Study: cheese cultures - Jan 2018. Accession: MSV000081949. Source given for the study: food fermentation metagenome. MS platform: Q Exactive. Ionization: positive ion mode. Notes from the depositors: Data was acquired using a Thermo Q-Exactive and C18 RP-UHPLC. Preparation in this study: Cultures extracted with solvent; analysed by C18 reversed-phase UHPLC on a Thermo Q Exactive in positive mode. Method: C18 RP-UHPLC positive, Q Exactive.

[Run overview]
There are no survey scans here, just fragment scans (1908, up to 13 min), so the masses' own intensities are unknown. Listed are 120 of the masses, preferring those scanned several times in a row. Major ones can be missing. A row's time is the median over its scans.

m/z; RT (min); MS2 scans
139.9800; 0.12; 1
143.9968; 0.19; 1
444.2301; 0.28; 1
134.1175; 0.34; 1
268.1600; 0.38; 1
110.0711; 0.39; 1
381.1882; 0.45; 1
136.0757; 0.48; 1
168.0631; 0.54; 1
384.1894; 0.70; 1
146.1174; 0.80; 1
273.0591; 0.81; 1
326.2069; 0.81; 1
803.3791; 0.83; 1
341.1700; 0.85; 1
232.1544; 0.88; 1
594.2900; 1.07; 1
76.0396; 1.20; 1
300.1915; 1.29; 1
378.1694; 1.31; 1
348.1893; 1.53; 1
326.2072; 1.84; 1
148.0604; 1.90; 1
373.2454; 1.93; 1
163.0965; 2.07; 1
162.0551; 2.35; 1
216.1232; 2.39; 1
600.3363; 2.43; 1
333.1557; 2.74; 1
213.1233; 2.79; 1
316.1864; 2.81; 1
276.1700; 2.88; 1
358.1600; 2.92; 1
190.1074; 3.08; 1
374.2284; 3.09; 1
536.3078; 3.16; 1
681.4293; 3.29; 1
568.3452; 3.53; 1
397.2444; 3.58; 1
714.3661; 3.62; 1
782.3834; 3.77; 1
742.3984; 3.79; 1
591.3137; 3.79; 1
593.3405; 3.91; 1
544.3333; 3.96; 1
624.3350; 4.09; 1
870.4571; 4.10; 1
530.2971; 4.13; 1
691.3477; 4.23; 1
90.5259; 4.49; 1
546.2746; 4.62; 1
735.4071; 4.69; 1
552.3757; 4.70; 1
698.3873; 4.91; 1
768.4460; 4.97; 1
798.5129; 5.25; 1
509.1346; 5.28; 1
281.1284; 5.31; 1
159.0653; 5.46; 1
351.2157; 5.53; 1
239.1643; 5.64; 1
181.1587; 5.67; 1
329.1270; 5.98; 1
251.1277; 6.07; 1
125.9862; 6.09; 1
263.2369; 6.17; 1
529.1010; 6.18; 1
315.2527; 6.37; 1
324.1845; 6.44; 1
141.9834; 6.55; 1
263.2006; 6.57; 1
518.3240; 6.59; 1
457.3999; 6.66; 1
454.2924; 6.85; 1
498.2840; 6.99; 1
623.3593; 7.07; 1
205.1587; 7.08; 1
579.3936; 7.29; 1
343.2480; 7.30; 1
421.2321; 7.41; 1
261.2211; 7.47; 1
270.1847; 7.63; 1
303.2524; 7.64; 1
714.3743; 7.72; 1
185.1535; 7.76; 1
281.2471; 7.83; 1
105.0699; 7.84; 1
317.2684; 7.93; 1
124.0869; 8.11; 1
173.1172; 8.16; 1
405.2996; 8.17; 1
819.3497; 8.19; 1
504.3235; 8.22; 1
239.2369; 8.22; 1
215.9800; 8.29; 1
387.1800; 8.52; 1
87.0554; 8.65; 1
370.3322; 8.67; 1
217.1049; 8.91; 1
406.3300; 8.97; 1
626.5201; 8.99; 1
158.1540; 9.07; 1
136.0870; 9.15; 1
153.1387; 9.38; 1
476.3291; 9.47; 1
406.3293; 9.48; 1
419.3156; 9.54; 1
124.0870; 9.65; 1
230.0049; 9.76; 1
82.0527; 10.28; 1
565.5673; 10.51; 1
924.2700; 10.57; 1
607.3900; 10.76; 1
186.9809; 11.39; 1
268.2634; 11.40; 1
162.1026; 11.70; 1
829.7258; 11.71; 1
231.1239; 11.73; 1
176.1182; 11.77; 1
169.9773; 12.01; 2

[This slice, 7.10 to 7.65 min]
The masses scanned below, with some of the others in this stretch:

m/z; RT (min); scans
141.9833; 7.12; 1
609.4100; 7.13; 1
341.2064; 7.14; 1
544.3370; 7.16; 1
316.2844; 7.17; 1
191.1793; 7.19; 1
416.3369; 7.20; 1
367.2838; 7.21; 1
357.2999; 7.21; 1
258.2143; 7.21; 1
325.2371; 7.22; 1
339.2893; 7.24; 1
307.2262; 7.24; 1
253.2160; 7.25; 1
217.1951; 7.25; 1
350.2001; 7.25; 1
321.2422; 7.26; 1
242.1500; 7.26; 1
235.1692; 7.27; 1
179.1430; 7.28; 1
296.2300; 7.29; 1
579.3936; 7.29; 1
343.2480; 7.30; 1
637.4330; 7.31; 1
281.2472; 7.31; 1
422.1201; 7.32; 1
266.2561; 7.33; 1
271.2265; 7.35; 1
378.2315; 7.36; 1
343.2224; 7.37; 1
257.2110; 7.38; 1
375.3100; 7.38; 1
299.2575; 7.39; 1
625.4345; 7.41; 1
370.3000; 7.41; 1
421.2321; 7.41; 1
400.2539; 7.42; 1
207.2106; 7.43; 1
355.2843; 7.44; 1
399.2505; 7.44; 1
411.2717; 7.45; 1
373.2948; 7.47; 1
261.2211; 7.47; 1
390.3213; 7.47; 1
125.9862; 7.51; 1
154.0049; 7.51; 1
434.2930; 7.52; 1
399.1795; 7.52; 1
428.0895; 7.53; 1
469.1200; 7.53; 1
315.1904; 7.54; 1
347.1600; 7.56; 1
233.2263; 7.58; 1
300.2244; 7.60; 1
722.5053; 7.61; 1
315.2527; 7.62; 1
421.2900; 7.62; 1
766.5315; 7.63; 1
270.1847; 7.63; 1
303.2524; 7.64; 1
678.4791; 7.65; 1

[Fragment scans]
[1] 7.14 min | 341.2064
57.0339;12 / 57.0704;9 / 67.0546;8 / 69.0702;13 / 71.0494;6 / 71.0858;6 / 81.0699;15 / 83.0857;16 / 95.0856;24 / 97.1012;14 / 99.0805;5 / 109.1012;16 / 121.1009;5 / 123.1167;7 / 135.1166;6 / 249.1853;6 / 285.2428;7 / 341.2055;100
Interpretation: Fragments with one fitting formula: 135.1166 C10H15+, 123.1167 C9H15+, 121.1009 C9H13+, 109.1012 C8H13+, 99.0805 C6H11O+, 97.1012 C7H13+, 95.0856 C7H11+, 83.0857 C6H11+, 81.0699 C6H9+, 71.0858 C5H11+, 71.0494 C4H7O+, 69.0702 C5H9+, 67.0546 C5H7+, 57.0704 C4H9+, 57.0339 C3H5O+. Tentative formulas, best first: C17H29N2O5+ 0.32.

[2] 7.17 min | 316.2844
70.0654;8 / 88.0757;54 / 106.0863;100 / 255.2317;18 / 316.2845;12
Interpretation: Likely N,N-bis(2-hydroxyethyl)tetradecanamide, CCCCCCCCCCCCCC(=O)N(CCO)CCO or a close isomer (C18H37NO3, [M+H]+). (p = 0.73). Class: Fatty Acyls.
Peaks:
  70.0654 C4H8N+
  88.0757 C4H10NO+
  106.0863 C4H12NO2+
  255.2317 C16H31O2+ loss of C2H7NO
  316.2845 C18H38NO3+ precursor

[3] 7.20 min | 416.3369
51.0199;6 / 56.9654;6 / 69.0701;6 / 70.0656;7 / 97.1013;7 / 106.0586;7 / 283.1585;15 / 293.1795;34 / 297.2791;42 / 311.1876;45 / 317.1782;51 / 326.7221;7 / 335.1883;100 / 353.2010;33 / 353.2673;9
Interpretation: Fragments with one fitting formula: 97.1013 C7H13+, 70.0656 C4H8N+, 69.0701 C5H9+.

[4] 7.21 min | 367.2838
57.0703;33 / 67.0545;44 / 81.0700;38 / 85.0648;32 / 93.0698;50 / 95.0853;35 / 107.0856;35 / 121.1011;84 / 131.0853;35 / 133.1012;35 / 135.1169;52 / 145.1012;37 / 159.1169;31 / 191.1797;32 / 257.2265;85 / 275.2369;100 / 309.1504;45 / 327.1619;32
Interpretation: Likely formula C22H38O4 ([M+H]+, ion C22H39O4+). (p = 0.83).
Peaks:
  57.0703 C4H9+
  67.0545 C5H7+
  81.0700 C6H9+
  85.0648 C5H9O+
  93.0698 C7H9+
  95.0853 C7H11+
  107.0856 C8H11+
  121.1011 C9H13+
  131.0853 C10H11+
  133.1012 C10H13+
  135.1169 C10H15+
  145.1012 C11H13+
  159.1169 C12H15+
  191.1797 C14H23+
  257.2265 C19H29+
  275.2369 C19H31O+ loss of C3H8O3

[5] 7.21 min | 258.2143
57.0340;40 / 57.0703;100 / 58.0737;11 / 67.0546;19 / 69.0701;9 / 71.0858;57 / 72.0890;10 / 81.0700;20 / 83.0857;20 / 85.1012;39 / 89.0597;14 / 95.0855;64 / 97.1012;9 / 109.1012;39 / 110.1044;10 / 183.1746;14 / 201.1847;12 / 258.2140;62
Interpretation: Fragments with one fitting formula: 57.0703 C4H9+, 57.0340 C3H5O+.

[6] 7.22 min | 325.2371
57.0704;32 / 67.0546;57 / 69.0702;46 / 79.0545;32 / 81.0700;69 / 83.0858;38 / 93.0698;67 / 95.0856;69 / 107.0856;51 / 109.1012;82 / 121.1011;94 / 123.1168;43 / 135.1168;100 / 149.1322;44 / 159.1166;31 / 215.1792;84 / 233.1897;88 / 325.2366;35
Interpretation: Probably MG 16:3, C19H32O4, as [M+H]+. (p = 0.85).
Peaks:
  57.0704 C4H9+
  67.0546 C5H7+
  69.0702 C5H9+
  79.0545 C6H7+
  81.0700 C6H9+
  83.0858 C6H11+
  93.0698 C7H9+
  95.0856 C7H11+
  107.0856 C8H11+
  109.1012 C8H13+
  121.1011 C9H13+
  123.1168 C9H15+
  135.1168 C10H15+
  149.1322 C11H17+
  159.1166 C12H15+
  215.1792 C16H23+
  233.1897 C16H25O+ loss of C3H8O3
  325.2366 C19H33O4+ precursor

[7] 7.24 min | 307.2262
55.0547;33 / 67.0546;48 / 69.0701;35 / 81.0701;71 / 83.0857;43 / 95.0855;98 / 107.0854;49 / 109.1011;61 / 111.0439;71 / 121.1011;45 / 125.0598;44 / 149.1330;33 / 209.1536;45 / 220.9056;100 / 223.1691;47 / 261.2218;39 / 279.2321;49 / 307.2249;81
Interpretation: Comes out with scan 6, and together they fit one molecule, C19H32O4, as [M+H]+ there and [M+H-H2O]+ here. That would make the ion C19H31O3+.
Peaks:
  55.0547 C4H7+
  67.0546 C5H7+
  69.0701 C5H9+
  81.0701 C6H9+
  83.0857 C6H11+
  95.0855 C7H11+
  107.0854 C8H11+
  109.1011 C8H13+
  111.0439 C6H7O2+
  121.1011 C9H13+
  125.0598 C7H9O2+
  149.1330 C11H17+
  209.1536 C13H21O2+ loss of C6H10O
  223.1691 C14H23O2+ loss of C5H8O
  261.2218 C18H29O+ loss of CH2O2
  279.2321 C18H31O2+ loss of CO
  307.2249 C19H31O3+ precursor

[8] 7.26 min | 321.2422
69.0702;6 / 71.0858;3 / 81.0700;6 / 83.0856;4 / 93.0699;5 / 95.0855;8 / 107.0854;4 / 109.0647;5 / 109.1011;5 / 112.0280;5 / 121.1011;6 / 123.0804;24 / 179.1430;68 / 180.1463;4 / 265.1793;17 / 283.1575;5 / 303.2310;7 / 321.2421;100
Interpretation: A weak lead: FA 20:4;O, C20H32O3, [M+H]+. (p = 0.52).
Peaks:
  69.0702 C5H9+
  71.0858 C5H11+
  81.0700 C6H9+
  83.0856 C6H11+
  93.0699 C7H9+
  95.0855 C7H11+
  107.0854 C8H11+
  109.0647 C7H9O+
  109.1011 C8H13+
  121.1011 C9H13+
  123.0804 C8H11O+
  179.1430 C12H19O+
  265.1793 C16H25O3+ loss of C4H8
  303.2310 C20H31O2+ loss of H2O
  321.2421 C20H33O3+ precursor

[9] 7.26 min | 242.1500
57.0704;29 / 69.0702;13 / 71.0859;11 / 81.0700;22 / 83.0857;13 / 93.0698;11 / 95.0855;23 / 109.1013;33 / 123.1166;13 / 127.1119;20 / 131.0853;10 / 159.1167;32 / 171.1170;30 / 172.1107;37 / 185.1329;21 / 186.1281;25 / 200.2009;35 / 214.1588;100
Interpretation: Fragments with one fitting formula: 159.1167 C12H15+, 131.0853 C10H11+, 127.1119 C8H15O+, 123.1166 C9H15+, 109.1013 C8H13+, 95.0855 C7H11+, 93.0698 C7H9+, 83.0857 C6H11+, 81.0700 C6H9+, 71.0859 C5H11+, 69.0702 C5H9+, 57.0704 C4H9+.

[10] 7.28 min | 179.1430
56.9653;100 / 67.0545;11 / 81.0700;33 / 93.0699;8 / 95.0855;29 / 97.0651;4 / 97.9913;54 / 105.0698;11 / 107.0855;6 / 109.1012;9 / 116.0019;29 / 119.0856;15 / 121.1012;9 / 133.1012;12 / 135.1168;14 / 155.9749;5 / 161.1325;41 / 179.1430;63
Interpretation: Composition C12H19O+; not identified further. May be an in-source fragment.

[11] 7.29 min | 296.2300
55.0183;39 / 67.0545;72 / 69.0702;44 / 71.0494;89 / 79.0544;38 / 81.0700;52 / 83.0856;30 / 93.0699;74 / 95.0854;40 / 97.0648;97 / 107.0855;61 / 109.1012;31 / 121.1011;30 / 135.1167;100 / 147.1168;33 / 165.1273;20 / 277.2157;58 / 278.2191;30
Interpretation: Best ion formula, uncertain: C18H31O3+. What was isolated is the M+1 isotope of that ion. (p = 0.83)

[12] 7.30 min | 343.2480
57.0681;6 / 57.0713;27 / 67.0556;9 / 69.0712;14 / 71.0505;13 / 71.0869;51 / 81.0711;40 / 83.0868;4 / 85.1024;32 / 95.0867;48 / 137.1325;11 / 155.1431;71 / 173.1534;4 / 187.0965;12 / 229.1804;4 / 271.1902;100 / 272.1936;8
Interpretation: Best ion formula, uncertain: C19H35O5+. Another ion of the same compound would help confirm this.

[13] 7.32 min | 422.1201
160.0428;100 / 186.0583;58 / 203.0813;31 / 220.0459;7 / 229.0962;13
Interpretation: Tentative formulas, best first: C19H24N3O4S2+ 0.85. The first would be C19H23N3O4S2 as [M+H]+. Assuming C19H24N3O4S2+: assigned ions: 229.0962 C13H13N2O2+, 220.0459 C8H14NO2S2+, 203.0813 C11H11N2O2+, 186.0583 C8H12NO2S+, 160.0428 C6H10NO2S+.

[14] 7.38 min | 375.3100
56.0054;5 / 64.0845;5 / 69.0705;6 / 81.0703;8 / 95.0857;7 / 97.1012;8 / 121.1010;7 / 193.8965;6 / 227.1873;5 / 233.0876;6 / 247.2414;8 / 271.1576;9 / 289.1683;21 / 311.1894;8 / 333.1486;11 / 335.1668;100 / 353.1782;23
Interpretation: Fragments with one fitting formula: 121.1010 C9H13+, 97.1012 C7H13+, 95.0857 C7H11+, 81.0703 C6H9+, 69.0705 C5H9+.

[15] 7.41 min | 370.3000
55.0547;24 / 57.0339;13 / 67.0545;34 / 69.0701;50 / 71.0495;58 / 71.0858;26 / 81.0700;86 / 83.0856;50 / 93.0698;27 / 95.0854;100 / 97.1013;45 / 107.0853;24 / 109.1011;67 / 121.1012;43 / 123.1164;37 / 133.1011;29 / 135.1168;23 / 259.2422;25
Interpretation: Fragments with one fitting formula: 135.1168 C10H15+, 133.1011 C10H13+, 123.1164 C9H15+, 121.1012 C9H13+, 109.1011 C8H13+, 107.0853 C8H11+, 97.1013 C7H13+, 95.0854 C7H11+, 93.0698 C7H9+, 83.0856 C6H11+, 81.0700 C6H9+, 71.0858 C5H11+, 71.0495 C4H7O+, 69.0701 C5H9+, 67.0545 C5H7+, 57.0339 C3H5O+, 55.0547 C4H7+.

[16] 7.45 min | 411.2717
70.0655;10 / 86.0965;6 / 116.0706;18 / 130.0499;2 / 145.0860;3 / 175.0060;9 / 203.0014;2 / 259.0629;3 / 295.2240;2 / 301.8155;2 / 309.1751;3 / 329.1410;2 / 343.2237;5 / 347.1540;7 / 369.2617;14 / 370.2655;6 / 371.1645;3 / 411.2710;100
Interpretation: Mass differences fit C2H2O to 369.2617. Fragments with one fitting formula: 145.0860 C7H13O3+, 130.0499 C5H8NO3+, 116.0706 C5H10NO2+, 86.0965 C5H12N+, 70.0655 C4H8N+. Commonly read as 86.0965 (leucine or isoleucine immonium), 70.0655 (proline immonium), though other structures fit.

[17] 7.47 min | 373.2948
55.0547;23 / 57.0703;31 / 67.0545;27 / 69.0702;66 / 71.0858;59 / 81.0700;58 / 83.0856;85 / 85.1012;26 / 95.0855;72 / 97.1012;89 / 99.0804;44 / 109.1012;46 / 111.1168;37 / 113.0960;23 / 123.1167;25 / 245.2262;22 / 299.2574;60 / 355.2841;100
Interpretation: Probably MG 18:1;O, C21H40O5, as [M+H]+. (p = 0.89).
Peaks:
  55.0547 C4H7+
  57.0703 C4H9+
  67.0545 C5H7+
  69.0702 C5H9+
  71.0858 C5H11+
  81.0700 C6H9+
  83.0856 C6H11+
  85.1012 C6H13+
  95.0855 C7H11+
  97.1012 C7H13+
  99.0804 C6H11O+
  109.1012 C8H13+
  111.1168 C8H15+
  113.0960 C7H13O+
  123.1167 C9H15+
  245.2262 C18H29+
  299.2574 C18H35O3+ loss of C3H6O2
  355.2841 C21H39O4+ loss of H2O

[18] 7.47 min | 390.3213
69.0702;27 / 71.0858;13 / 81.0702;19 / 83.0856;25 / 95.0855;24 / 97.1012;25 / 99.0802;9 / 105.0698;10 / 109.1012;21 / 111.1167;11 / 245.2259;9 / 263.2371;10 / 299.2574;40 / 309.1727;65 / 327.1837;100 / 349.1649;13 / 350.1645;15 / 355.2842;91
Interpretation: Comes out with scan 17, and the two masses fit one molecule, C21H40O5, as [M+H]+ there and [M+NH4]+ here. The ion is then C21H44NO5+.
Peaks:
  69.0702 C5H9+
  71.0858 C5H11+
  81.0702 C6H9+
  83.0856 C6H11+
  95.0855 C7H11+
  97.1012 C7H13+
  99.0802 C6H11O+
  105.0698 C8H9+
  109.1012 C8H13+
  111.1167 C8H15+
  245.2259 C18H29+
  263.2371 C18H31O+
  299.2574 C18H35O3+ loss of C3H9NO2
  355.2842 C21H39O4+ loss of H2O + NH3

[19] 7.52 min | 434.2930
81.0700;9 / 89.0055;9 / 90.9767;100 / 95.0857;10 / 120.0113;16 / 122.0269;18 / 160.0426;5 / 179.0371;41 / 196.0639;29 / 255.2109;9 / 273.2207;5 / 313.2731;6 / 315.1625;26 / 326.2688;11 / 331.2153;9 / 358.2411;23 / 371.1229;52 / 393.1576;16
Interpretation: Likely formula C22H43NO5S ([M+H]+, ion C22H44NO5S+). Some main peaks are unassigned, so the spectrum may be mixed.

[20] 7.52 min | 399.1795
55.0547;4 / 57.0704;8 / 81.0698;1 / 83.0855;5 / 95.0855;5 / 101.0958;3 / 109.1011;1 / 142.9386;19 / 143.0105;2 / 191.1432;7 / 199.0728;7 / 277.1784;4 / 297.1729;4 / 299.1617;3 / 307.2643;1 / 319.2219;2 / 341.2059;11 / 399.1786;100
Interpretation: Fragments with one fitting formula: 109.1011 C8H13+, 101.0958 C6H13O+, 95.0855 C7H11+, 83.0855 C6H11+, 81.0698 C6H9+, 57.0704 C4H9+, 55.0547 C4H7+.

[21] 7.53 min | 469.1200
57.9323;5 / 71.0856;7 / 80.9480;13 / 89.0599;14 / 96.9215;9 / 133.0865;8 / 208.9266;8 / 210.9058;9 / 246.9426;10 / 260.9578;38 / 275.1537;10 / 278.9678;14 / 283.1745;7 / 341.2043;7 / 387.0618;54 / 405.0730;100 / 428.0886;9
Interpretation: Fragments with one fitting formula: 133.0865 C6H13O3+, 89.0599 C4H9O2+, 71.0856 C5H11+.

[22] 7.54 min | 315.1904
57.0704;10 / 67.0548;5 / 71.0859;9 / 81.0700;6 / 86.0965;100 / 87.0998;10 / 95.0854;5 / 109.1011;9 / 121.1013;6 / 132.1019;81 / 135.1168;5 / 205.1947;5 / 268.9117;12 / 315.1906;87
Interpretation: Fragments with one fitting formula: 132.1019 C6H14NO2+, 121.1013 C9H13+, 109.1011 C8H13+, 95.0854 C7H11+, 86.0965 C5H12N+, 81.0700 C6H9+, 71.0859 C5H11+, 67.0548 C5H7+, 57.0704 C4H9+. Commonly read as 86.0965 (leucine or isoleucine immonium), though other structures fit. Tentative formulas, best first: C15H27N2O5+ 0.13.

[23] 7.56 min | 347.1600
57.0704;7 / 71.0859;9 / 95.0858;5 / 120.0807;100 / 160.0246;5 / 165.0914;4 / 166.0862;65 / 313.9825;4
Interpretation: Best ion formula, uncertain: C18H23N2O5+. (p = 0.71). Class: Carboxylic acids and derivatives.
Peaks:
  57.0704 C4H9+
  71.0859 C5H11+
  95.0858 C7H11+
  120.0807 C8H10N+
  160.0246 C5H6NO5+
  165.0914 C10H13O2+
  166.0862 C9H12NO2+

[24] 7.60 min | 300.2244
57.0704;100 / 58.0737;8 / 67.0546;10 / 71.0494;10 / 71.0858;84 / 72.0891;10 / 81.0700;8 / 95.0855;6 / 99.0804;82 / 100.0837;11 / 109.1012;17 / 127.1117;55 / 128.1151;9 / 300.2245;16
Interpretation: Fragments with one fitting formula: 99.0804 C6H11O+, 95.0855 C7H11+, 81.0700 C6H9+, 71.0858 C5H11+, 71.0494 C4H7O+, 67.0546 C5H7+, 57.0704 C4H9+.

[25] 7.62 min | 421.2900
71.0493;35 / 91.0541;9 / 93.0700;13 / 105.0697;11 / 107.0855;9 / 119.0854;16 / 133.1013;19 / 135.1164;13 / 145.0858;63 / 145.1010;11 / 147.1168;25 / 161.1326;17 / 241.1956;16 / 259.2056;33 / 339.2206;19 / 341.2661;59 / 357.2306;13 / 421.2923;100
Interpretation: Fragments with one fitting formula: 161.1326 C12H17+, 147.1168 C11H15+, 145.1010 C11H13+, 145.0858 C7H13O3+, 135.1164 C10H15+, 133.1013 C10H13+, 119.0854 C9H11+, 107.0855 C8H11+, 105.0697 C8H9+, 93.0700 C7H9+, 91.0541 C7H7+, 71.0493 C4H7O+.

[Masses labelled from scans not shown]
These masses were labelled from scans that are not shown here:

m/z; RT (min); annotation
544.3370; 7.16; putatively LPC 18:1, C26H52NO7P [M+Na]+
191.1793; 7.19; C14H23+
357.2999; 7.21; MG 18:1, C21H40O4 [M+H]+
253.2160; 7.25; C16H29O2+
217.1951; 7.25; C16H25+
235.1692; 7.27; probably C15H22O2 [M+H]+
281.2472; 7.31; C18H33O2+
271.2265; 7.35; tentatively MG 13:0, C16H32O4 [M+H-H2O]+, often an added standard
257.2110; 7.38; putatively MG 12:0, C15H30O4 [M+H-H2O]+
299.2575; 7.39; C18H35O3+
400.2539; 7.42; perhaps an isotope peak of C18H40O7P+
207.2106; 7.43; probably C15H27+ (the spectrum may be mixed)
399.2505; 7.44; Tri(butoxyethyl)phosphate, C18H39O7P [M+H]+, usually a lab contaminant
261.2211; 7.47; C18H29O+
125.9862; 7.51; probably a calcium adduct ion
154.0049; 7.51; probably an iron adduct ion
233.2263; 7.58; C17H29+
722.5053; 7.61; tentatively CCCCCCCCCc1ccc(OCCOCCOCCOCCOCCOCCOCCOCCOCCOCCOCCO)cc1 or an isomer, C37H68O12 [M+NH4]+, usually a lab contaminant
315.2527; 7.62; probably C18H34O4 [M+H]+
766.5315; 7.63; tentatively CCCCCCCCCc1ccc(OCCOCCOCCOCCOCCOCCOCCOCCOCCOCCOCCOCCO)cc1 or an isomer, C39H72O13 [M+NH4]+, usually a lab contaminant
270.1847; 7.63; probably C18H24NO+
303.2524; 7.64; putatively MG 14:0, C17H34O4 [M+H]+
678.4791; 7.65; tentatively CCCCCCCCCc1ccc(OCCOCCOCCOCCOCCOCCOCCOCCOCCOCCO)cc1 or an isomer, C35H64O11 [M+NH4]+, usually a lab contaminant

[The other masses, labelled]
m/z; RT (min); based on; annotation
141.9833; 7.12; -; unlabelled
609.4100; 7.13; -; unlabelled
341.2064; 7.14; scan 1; unlabelled
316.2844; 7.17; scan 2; likely N,N-bis(2-hydroxyethyl)tetradecanamide or an isomer, C18H37NO3 [M+H]+, usually a lab contaminant
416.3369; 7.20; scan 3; unlabelled
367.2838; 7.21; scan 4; probably C22H38O4 [M+H]+
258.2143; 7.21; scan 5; unlabelled
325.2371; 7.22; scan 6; likely MG 16:3, C19H32O4 [M+H]+
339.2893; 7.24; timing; probably [M+H-H2O]+ of the molecule that gives 357.2999 (MG 18:1)
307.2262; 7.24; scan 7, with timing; probably [M+H-H2O]+ of the molecule that gives 325.2371 (likely MG 16:3)
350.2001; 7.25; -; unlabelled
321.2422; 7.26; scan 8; tentatively FA 20:4;O, C20H32O3 [M+H]+
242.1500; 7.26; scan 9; unlabelled
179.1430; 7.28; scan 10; probably C12H19O+
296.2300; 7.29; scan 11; perhaps an isotope peak of C18H31O3+
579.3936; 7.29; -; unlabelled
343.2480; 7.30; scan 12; tentatively C19H35O5+
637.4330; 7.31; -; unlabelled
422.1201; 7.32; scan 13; unlabelled
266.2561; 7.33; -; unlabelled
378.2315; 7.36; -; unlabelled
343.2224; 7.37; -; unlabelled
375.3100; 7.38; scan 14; unlabelled
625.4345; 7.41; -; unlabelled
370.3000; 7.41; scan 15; unlabelled
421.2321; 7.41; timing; probably [M+Na]+ of the molecule that gives 399.2505 (Tri(butoxyethyl)phosphate), usually a lab contaminant
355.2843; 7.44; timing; probably [M+H-H2O]+ of the molecule that gives 373.2948 (likely MG 18:1;O)
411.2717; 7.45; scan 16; unlabelled
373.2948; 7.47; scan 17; likely MG 18:1;O, C21H40O5 [M+H]+
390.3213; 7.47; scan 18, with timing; probably [M+NH4]+ of the molecule that gives 373.2948 (likely MG 18:1;O)
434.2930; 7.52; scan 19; probably C22H43NO5S [M+H]+ (the spectrum may be mixed)
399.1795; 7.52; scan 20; unlabelled
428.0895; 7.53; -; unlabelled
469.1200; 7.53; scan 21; unlabelled
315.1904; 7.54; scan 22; unlabelled
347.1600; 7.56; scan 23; tentatively C18H23N2O5+
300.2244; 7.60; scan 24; unlabelled
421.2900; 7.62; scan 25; unlabelled

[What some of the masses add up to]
- At 7.21 min, 2 masses probably come from one molecule, MG 18:1 (C21H40O4): 357.2999 [M+H]+ and 339.2893 [M+H-H2O]+.
- At 7.22 min, 2 masses probably come from one molecule, likely MG 16:3 (C19H32O4): 325.2371 [M+H]+ and 307.2262 [M+H-H2O]+.
- At 7.44 min, 2 masses probably come from one molecule, Tri(butoxyethyl)phosphate (C18H39O7P), usually a lab contaminant: 399.2505 [M+H]+ and 421.2321 [M+Na]+.
- At 7.47 min, 3 masses probably come from one molecule, likely MG 18:1;O (C21H40O5): 373.2948 [M+H]+, 390.3213 [M+NH4]+ and 355.2843 [M+H-H2O]+.